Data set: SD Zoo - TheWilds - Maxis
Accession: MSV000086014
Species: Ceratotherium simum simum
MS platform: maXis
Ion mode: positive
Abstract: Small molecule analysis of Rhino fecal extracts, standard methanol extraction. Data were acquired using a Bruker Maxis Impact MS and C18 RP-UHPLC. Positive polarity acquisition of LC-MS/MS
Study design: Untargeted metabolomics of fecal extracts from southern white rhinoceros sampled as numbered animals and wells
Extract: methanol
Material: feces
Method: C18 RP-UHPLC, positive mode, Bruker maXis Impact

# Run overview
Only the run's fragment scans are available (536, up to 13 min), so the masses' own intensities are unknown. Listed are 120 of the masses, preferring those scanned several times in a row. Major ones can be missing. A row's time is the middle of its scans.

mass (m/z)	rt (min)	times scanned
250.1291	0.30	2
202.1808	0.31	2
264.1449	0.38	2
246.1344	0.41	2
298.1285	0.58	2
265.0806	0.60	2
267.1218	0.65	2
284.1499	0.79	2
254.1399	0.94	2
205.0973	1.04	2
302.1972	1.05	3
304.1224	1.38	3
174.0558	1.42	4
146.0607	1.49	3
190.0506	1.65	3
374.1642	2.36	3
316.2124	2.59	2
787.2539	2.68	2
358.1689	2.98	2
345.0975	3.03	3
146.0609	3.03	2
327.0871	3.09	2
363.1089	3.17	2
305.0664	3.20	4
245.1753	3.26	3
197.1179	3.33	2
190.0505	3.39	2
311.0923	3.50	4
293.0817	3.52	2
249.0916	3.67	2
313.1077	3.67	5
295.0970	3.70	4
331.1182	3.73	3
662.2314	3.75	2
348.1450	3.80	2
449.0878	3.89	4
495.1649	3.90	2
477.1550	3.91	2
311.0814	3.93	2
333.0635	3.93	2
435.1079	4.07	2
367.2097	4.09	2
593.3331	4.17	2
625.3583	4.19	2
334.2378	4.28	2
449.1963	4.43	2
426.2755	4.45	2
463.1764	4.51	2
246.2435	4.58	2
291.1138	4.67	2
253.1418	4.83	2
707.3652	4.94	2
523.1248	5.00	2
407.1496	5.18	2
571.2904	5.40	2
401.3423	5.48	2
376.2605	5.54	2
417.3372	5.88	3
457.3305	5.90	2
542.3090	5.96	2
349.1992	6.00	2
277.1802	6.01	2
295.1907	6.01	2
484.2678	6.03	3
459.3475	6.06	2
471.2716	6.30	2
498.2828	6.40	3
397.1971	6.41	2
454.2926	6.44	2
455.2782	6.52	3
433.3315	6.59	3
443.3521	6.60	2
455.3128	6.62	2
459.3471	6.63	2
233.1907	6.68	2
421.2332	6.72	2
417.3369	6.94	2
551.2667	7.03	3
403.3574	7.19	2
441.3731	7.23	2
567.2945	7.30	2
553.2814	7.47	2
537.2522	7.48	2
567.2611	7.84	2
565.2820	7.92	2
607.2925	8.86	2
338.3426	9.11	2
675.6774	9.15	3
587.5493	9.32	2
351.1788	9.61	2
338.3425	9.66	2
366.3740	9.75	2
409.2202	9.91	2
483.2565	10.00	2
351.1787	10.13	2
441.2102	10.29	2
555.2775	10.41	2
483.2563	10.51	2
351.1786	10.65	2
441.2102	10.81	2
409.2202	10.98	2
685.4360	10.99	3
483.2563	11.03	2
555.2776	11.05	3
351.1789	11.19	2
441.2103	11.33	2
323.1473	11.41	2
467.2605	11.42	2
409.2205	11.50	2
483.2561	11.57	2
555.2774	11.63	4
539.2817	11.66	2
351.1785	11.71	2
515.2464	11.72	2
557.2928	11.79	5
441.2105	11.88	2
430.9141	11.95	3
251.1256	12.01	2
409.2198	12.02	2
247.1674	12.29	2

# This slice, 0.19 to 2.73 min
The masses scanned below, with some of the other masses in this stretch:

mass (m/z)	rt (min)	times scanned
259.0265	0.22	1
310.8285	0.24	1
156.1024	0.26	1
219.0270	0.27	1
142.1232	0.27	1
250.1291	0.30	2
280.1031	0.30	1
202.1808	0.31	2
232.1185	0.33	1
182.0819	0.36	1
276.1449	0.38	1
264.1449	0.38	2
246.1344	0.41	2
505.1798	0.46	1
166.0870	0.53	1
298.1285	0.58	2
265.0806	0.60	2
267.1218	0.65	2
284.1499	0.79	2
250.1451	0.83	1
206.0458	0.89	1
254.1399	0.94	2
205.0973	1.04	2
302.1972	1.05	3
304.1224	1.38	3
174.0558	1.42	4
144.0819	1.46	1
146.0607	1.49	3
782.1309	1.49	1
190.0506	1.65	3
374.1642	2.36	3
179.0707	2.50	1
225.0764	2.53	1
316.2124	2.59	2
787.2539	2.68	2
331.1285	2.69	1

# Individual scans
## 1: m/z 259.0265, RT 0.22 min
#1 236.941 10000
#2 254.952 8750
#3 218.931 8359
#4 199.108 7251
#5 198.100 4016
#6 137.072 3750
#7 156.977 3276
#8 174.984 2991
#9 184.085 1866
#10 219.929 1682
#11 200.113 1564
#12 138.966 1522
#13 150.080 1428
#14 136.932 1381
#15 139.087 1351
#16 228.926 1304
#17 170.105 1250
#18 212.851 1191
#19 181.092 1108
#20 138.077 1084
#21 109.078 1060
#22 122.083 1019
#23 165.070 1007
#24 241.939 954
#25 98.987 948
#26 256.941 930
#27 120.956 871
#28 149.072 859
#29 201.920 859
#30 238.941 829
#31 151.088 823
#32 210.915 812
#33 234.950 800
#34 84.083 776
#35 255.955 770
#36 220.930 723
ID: Likely metal adduct ion. A better scan would help confirm this. Estimated probability 0.80.

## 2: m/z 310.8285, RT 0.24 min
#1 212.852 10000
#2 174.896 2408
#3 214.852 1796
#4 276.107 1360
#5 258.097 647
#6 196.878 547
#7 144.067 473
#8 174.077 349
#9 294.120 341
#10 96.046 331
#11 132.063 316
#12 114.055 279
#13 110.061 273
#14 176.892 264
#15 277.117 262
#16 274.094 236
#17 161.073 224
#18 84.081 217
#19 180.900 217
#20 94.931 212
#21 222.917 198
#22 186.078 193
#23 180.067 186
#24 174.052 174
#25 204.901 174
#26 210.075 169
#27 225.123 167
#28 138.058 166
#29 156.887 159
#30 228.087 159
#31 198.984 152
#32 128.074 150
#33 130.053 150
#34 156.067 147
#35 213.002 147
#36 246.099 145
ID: Likely inorganic or metal-containing ion. Estimated probability 0.80.

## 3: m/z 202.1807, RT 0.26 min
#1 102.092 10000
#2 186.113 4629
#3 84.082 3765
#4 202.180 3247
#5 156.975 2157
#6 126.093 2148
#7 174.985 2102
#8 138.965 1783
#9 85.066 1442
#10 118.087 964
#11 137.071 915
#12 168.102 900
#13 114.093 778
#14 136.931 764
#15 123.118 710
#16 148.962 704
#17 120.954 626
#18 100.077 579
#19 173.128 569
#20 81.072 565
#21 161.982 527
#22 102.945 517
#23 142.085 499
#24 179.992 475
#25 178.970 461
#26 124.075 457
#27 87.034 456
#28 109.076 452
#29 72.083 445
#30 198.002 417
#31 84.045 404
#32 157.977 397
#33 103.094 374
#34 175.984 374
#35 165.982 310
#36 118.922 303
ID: [M+H]+ of C11H23NO2; best candidate, uncertain: 4-Hydroxy-1-(2-hydroxyethyl)-2,2,6,6-tetramethylpiperidine, CC1(C)CC(O)CC(C)(C)N1CCO. Estimated probability 0.50.
Candidates for C11H23NO2 [M+H]+, with the chance of each:
- 4-Hydroxy-1-(2-hydroxyethyl)-2,2,6,6-tetramethylpiperidine, CC1(C)CC(O)CC(C)(C)N1CCO, p=50%
- 1-(2-hydroxyethyl)-2,2,5,5-tetramethylpiperidin-4-ol, CC1(C)CN(CCO)C(C)(C)CC1O, p=3%
- none of these, p=47%
Peaks:
- m/z 84.045 C4H6NO+
- m/z 84.082 C5H10N+
- m/z 85.066 C5H9O+
- m/z 100.077 C5H10NO+
- m/z 102.092 C5H12NO+
- m/z 114.093 C6H12NO+ (C5H12O lost)
- m/z 118.087 C5H12NO2+ (C6H12 lost)
- m/z 123.118 C9H15+
- m/z 202.180 C11H24NO2+ (precursor)

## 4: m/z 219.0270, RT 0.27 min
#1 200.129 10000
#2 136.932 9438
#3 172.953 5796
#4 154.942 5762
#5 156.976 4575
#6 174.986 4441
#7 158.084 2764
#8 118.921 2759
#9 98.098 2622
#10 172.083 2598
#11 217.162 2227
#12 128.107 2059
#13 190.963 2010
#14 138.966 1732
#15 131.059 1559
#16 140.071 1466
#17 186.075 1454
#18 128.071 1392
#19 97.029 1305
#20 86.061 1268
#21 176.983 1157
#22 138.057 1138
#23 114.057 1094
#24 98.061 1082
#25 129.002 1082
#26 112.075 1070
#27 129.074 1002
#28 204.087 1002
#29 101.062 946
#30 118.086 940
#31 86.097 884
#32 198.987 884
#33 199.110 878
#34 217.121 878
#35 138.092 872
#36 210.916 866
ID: Likely inorganic or metal-containing ion. A better scan would help confirm this. Estimated probability 0.78.

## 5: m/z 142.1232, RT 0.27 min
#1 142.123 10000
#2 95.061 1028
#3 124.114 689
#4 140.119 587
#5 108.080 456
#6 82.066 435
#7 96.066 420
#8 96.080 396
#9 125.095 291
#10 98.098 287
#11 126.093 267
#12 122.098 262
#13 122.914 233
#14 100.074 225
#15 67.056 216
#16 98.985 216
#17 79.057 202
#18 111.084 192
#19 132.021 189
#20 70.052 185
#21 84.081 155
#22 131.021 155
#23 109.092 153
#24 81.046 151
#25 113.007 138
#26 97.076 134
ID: Ion formula C8H16NO+; adduct and structure open. A better scan would help confirm this.

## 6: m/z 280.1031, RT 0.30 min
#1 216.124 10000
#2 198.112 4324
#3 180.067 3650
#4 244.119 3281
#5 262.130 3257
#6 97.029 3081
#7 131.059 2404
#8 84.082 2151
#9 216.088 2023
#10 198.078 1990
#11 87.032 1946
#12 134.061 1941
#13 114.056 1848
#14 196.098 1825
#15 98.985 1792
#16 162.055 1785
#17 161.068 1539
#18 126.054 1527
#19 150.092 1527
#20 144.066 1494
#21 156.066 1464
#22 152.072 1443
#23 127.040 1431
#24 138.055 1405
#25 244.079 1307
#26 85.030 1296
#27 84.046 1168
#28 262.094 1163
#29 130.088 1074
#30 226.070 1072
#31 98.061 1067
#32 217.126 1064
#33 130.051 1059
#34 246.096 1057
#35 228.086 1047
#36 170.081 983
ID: Likely formula C10H17NO8 ([M+H]+, ion C10H18NO8+). Estimated probability 0.89.
Peaks:
- m/z 84.046 C4H6NO+
- m/z 84.082 C5H10N+
- m/z 85.030 C4H5O2+
- m/z 97.029 C5H5O2+
- m/z 98.061 C5H8NO+
- m/z 114.056 C5H8NO2+
- m/z 126.054 C6H8NO2+
- m/z 127.040 C6H7O3+
- m/z 130.051 C5H8NO3+
- m/z 130.088 C6H12NO2+
- m/z 134.061 C8H8NO+
- m/z 138.055 C7H8NO2+
- m/z 144.066 C6H10NO3+
- m/z 150.092 C9H12NO+
- m/z 152.072 C8H10NO2+
- m/z 156.066 C7H10NO3+
- m/z 162.055 C9H8NO2+
- m/z 170.081 C8H12NO3+
- m/z 180.067 C9H10NO3+
- m/z 198.078 C9H12NO4+
- m/z 216.088 C9H14NO5+ (CH2O2 + H2O lost)
- m/z 262.094 C10H16NO7+ (H2O lost)

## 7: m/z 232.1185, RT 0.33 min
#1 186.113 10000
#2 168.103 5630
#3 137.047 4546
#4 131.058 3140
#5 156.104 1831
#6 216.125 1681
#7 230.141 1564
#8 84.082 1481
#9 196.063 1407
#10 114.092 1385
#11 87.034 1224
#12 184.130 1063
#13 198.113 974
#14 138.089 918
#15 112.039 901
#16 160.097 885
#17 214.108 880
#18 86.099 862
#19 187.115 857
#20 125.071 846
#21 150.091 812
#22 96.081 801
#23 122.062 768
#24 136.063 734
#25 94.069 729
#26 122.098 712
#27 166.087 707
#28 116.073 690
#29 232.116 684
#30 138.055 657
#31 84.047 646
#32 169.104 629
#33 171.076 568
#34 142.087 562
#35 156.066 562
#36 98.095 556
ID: [M+H]+ of C10H17NO5; best candidate, uncertain: CC(C)C(C(=O)O)N1CC(O)CC1C(=O)O. A better scan would help confirm this. Estimated probability 0.52.
Candidates for C10H17NO5 [M+H]+, with the chance of each:
- CC(C)C(C(=O)O)N1CC(O)CC1C(=O)O, p=52%
- O=C(O)C1CCCN2C(CO)C(O)C(O)C12, p=4%
- O=C(O)CCCCN1CC(=O)C(O)C1CO, p=3%
- none of these, p=41%
Peaks:
- m/z 84.082 C5H10N+
- m/z 96.081 C6H10N+
- m/z 112.039 C5H6NO2+
- m/z 114.092 C6H12NO+
- m/z 116.073 C5H10NO2+
- m/z 122.062 C7H8NO+
- m/z 122.098 C8H12N+
- m/z 136.063 C4H10NO4+ (C6H8O lost)
- m/z 138.055 C7H8NO2+
- m/z 142.087 C7H12NO2+ (C3H6O3 lost)
- m/z 156.066 C7H10NO3+ (C3H8O2 lost)
- m/z 160.097 C7H14NO3+ (C3H4O2 lost)
- m/z 166.087 C9H12NO2+
- m/z 168.103 C9H14NO2+ (CH2O2 + H2O lost)
- m/z 186.113 C9H16NO3+ (CH2O2 lost)
- m/z 214.108 C10H16NO4+ (H2O lost)

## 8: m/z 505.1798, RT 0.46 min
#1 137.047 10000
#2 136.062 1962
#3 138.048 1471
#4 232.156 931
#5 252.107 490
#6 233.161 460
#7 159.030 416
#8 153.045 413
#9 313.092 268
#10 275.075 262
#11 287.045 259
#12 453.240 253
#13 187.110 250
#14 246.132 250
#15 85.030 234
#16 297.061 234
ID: Best ion formula, uncertain: C20H25N8O8+. Estimated probability 0.70. Likely class: Purine nucleosides.
Peaks:
- m/z 137.047 C5H5N4O+

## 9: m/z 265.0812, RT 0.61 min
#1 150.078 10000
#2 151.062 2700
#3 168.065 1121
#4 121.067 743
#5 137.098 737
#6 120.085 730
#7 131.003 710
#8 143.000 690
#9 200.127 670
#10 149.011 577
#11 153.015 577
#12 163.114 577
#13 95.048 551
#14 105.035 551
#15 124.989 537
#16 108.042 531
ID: Best ion formula, uncertain: C10H14N2NaO5+. Another ion of the same compound would help confirm this. Estimated probability 0.77.
Peaks:
- m/z 95.048 C4H8NaO+
- m/z 105.035 C7H5O+
- m/z 108.042 C4H7NNaO+
- m/z 121.067 C8H9O+
- m/z 137.098 C9H13O+
- m/z 151.062 C5H11O5+
- m/z 168.065 C6H11NNaO3+ (C4H3NO2 lost)

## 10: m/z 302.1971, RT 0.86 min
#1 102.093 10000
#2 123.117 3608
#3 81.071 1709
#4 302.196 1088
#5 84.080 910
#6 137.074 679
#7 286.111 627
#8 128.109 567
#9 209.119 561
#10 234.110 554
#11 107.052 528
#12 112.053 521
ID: [M+H]+ of C15H27NO5; best candidate, uncertain: CC1(C)CC(OC(=O)CCC(=O)O)CC(C)(C)N1CCO. Estimated probability 0.63.
Candidates for C15H27NO5 [M+H]+, with the chance of each:
- CC1(C)CC(OC(=O)CCC(=O)O)CC(C)(C)N1CCO, p=63%
- CC1(C)CC(O)CC(C)(C)N1CCOC(=O)CCC(=O)O, p=5%
- CCON1C(C)(C)CC(OC(=O)CCC(=O)O)CC1(C)C, p=4%
- CC(O)N1C(C)(C)CC(OC(=O)CCC(=O)O)CC1(C)C, p=3%
- none of these, p=25%
Peaks:
- m/z 81.071 C6H9+
- m/z 84.080 C5H10N+
- m/z 102.093 C5H12NO+
- m/z 123.117 C9H15+
- m/z 128.109 C7H14NO+
- m/z 209.119 C12H17O3+
- m/z 302.196 C15H28NO5+ (precursor)

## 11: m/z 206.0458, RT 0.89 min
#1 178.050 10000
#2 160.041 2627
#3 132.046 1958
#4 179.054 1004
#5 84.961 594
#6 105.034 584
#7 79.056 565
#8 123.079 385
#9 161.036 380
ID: [M+H]+ of C10H7NO4; best candidate, uncertain: xanthurenic acid, O=C(O)c1cc(O)c2cccc(O)c2n1. Estimated probability 0.66. Likely class: Quinolines and derivatives.
Candidates for C10H7NO4 [M+H]+, with the chance of each:
- xanthurenic acid, O=C(O)c1cc(O)c2cccc(O)c2n1, p=66%
- 6-hydroxykynurenic acid, O=C(O)c1cc(=O)c2cc(O)ccc2[nH]1, p=4%
- none of these, p=30%
Peaks:
- m/z 105.034 C7H5O+
- m/z 132.046 C8H6NO+ (C2H2O3 lost)
- m/z 160.041 C9H6NO2+ (CH2O2 lost)
- m/z 178.050 C9H8NO3+ (CO lost)

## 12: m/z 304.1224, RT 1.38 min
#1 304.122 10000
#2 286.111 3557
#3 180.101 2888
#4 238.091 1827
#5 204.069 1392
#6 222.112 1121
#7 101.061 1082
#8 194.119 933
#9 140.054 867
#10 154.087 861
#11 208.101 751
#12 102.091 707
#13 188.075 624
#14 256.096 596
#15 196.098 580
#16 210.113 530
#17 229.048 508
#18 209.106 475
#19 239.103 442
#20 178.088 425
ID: Ranked ion formulas (unconfirmed): C13H22NO5S+ 0.80. Top candidate: [M+H]+ of C13H21NO5S. Assuming C13H22NO5S+: fragments: 286.111 C13H20NO4S+, 238.091 C12H16NO2S+, 222.112 C12H16NO3+, 210.113 C11H16NO3+, 208.101 C8H18NO3S+, 204.069 C8H14NO3S+, 196.098 C10H14NO3+, 194.119 C11H16NO2+, 188.075 C8H14NO2S+, 178.088 C10H12NO2+, 154.087 C8H12NO2+, 140.054 C7H10NS+, 102.091 C5H12NO+, 101.061 C5H9O2+.

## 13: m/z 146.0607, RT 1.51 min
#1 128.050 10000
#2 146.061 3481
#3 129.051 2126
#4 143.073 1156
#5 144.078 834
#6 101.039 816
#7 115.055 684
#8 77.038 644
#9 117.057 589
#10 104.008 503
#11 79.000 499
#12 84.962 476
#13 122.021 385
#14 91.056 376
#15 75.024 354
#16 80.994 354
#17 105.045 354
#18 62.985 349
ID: Ion formula C9H8NO+; adduct and structure open. Estimated probability 0.98. Likely class: Isoquinolines and derivatives. A better scan would help confirm this.
Peaks:
- m/z 77.038 C6H5+ (C3H3NO lost)
- m/z 101.039 C8H5+ (CH3NO lost)
- m/z 128.050 C9H6N+ (H2O lost)
- m/z 146.061 C9H8NO+ (precursor)

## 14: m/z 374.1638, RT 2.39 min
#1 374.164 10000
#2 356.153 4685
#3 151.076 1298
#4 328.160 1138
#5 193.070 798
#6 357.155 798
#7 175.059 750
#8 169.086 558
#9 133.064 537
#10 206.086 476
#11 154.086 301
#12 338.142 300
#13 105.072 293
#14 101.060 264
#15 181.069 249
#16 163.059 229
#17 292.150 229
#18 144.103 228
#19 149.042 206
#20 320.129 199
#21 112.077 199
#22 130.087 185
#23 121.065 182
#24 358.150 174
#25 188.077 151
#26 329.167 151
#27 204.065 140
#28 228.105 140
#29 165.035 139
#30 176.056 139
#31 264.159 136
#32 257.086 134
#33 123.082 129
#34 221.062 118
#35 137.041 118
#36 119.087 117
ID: Likely formula C17H27NO6S ([M+H]+, ion C17H28NO6S+). Estimated probability 0.72.
Peaks:
- m/z 101.060 C5H9O2+
- m/z 105.072 C8H9+
- m/z 112.077 C6H10NO+
- m/z 144.103 C7H14NO2+
- m/z 149.042 C9H9S+
- m/z 151.076 C9H11O2+
- m/z 154.086 C8H12NO2+
- m/z 163.059 C10H11S+
- m/z 169.086 C9H13O3+
- m/z 175.059 C11H11S+
- m/z 181.069 C10H13OS+
- m/z 193.070 C11H13OS+
- m/z 206.086 C8H16NO3S+
- m/z 328.160 C16H26NO4S+ (CH2O2 lost)
- m/z 338.142 C17H24NO4S+ (2 H2O lost)
- m/z 356.153 C17H26NO5S+ (H2O lost)
- m/z 374.164 C17H28NO6S+ (precursor)

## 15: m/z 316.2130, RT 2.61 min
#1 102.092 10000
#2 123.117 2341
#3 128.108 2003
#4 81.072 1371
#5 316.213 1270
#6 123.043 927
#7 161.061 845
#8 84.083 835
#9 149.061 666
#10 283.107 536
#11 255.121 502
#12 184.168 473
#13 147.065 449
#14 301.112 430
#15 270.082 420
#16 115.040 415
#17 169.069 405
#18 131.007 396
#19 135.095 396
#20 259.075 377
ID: Likely formula C16H29NO5 ([M+H]+, ion C16H30NO5+). A better scan would help confirm this. Estimated probability 0.83.
Candidates for C16H29NO5 [M+H]+, with the chance of each:
- COC(=O)CCC(=O)OCCN1C(C)(C)CC(O)CC1(C)C, p=17%
- COC(=O)CCC(=O)OC1CC(C)(C)N(CCO)C(C)(C)C1 (in silico), p=4%
- none of these, p=79%
Peaks:
- m/z 102.092 C5H12NO+
- m/z 115.040 C5H7O3+
- m/z 123.117 C9H15+
- m/z 128.108 C7H14NO+
- m/z 149.061 C9H9O2+
- m/z 161.061 C10H9O2+
- m/z 316.213 C16H30NO5+ (precursor)

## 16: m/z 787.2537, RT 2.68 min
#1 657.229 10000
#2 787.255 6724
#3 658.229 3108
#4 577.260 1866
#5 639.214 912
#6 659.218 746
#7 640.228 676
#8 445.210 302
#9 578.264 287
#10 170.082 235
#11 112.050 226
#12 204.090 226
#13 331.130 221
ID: Best ion formula, uncertain: C31H44N6O16P+.

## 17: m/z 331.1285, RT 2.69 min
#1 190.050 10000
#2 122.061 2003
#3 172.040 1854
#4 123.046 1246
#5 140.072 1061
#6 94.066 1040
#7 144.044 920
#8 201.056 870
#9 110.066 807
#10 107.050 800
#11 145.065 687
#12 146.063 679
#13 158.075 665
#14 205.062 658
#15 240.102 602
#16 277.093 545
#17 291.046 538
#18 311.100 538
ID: Best ion formula, uncertain: C17H19N2O5+. Estimated probability 0.51.
Peaks:
- m/z 94.066 C6H8N+
- m/z 107.050 C7H7O+
- m/z 122.061 C7H8NO+
- m/z 140.072 C7H10NO2+
- m/z 145.065 C10H9O+
- m/z 172.040 C10H6NO2+
- m/z 190.050 C10H8NO3+
- m/z 201.056 C12H9O3+
- m/z 205.062 C10H9N2O3+
- m/z 240.102 C15H14NO2+ (C2H5NO3 lost)

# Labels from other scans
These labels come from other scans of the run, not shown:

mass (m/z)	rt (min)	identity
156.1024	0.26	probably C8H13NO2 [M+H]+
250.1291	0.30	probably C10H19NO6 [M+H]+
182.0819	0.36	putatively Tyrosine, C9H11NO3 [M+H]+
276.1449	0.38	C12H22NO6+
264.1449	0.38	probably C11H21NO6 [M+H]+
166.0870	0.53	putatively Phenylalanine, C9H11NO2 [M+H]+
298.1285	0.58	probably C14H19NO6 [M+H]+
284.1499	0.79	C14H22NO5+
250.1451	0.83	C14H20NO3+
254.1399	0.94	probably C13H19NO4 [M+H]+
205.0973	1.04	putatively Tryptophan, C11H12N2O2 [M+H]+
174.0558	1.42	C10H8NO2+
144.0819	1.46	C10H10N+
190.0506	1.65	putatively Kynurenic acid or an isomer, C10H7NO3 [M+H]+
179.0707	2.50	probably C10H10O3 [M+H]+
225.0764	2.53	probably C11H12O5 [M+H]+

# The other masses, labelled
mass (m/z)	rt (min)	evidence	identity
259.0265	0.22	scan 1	probably a metal adduct ion
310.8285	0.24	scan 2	probably an inorganic or metal-containing ion
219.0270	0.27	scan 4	probably an inorganic or metal-containing ion
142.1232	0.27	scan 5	probably C8H16NO+
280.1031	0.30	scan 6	probably C10H17NO8 [M+H]+
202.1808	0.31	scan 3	tentatively 4-Hydroxy-1-(2-hydroxyethyl)-2,2,6,6-tetramethylpiperidine, C11H23NO2 [M+H]+, usually a lab contaminant
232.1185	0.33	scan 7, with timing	tentatively CC(C)C(C(=O)O)N1CC(O)CC1C(=O)O, C10H17NO5 [M+H]+, though it may just be [M+H-H2O]+ of the molecule that gives 250.1291 (C10H19NO6)
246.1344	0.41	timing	probably [M+H-H2O]+ of the molecule that gives 264.1449 (C11H21NO6)
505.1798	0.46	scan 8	tentatively C20H25N8O8+
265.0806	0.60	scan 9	tentatively C10H14N2NaO5+
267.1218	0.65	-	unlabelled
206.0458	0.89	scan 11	tentatively xanthurenic acid, C10H7NO4 [M+H]+
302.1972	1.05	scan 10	tentatively CC1(C)CC(OC(=O)CCC(=O)O)CC(C)(C)N1CCO, C15H27NO5 [M+H]+, usually a lab contaminant
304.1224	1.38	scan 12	unlabelled
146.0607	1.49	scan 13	probably C9H8NO+
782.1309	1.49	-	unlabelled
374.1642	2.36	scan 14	probably C17H27NO6S [M+H]+
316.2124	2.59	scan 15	probably C16H29NO5 [M+H]+
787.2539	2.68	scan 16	tentatively C31H44N6O16P+
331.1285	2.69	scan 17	tentatively C17H19N2O5+

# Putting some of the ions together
- At 0.38 min, 2 masses probably come from one molecule, C11H21NO6: 264.1449 [M+H]+ and 246.1344 [M+H-H2O]+.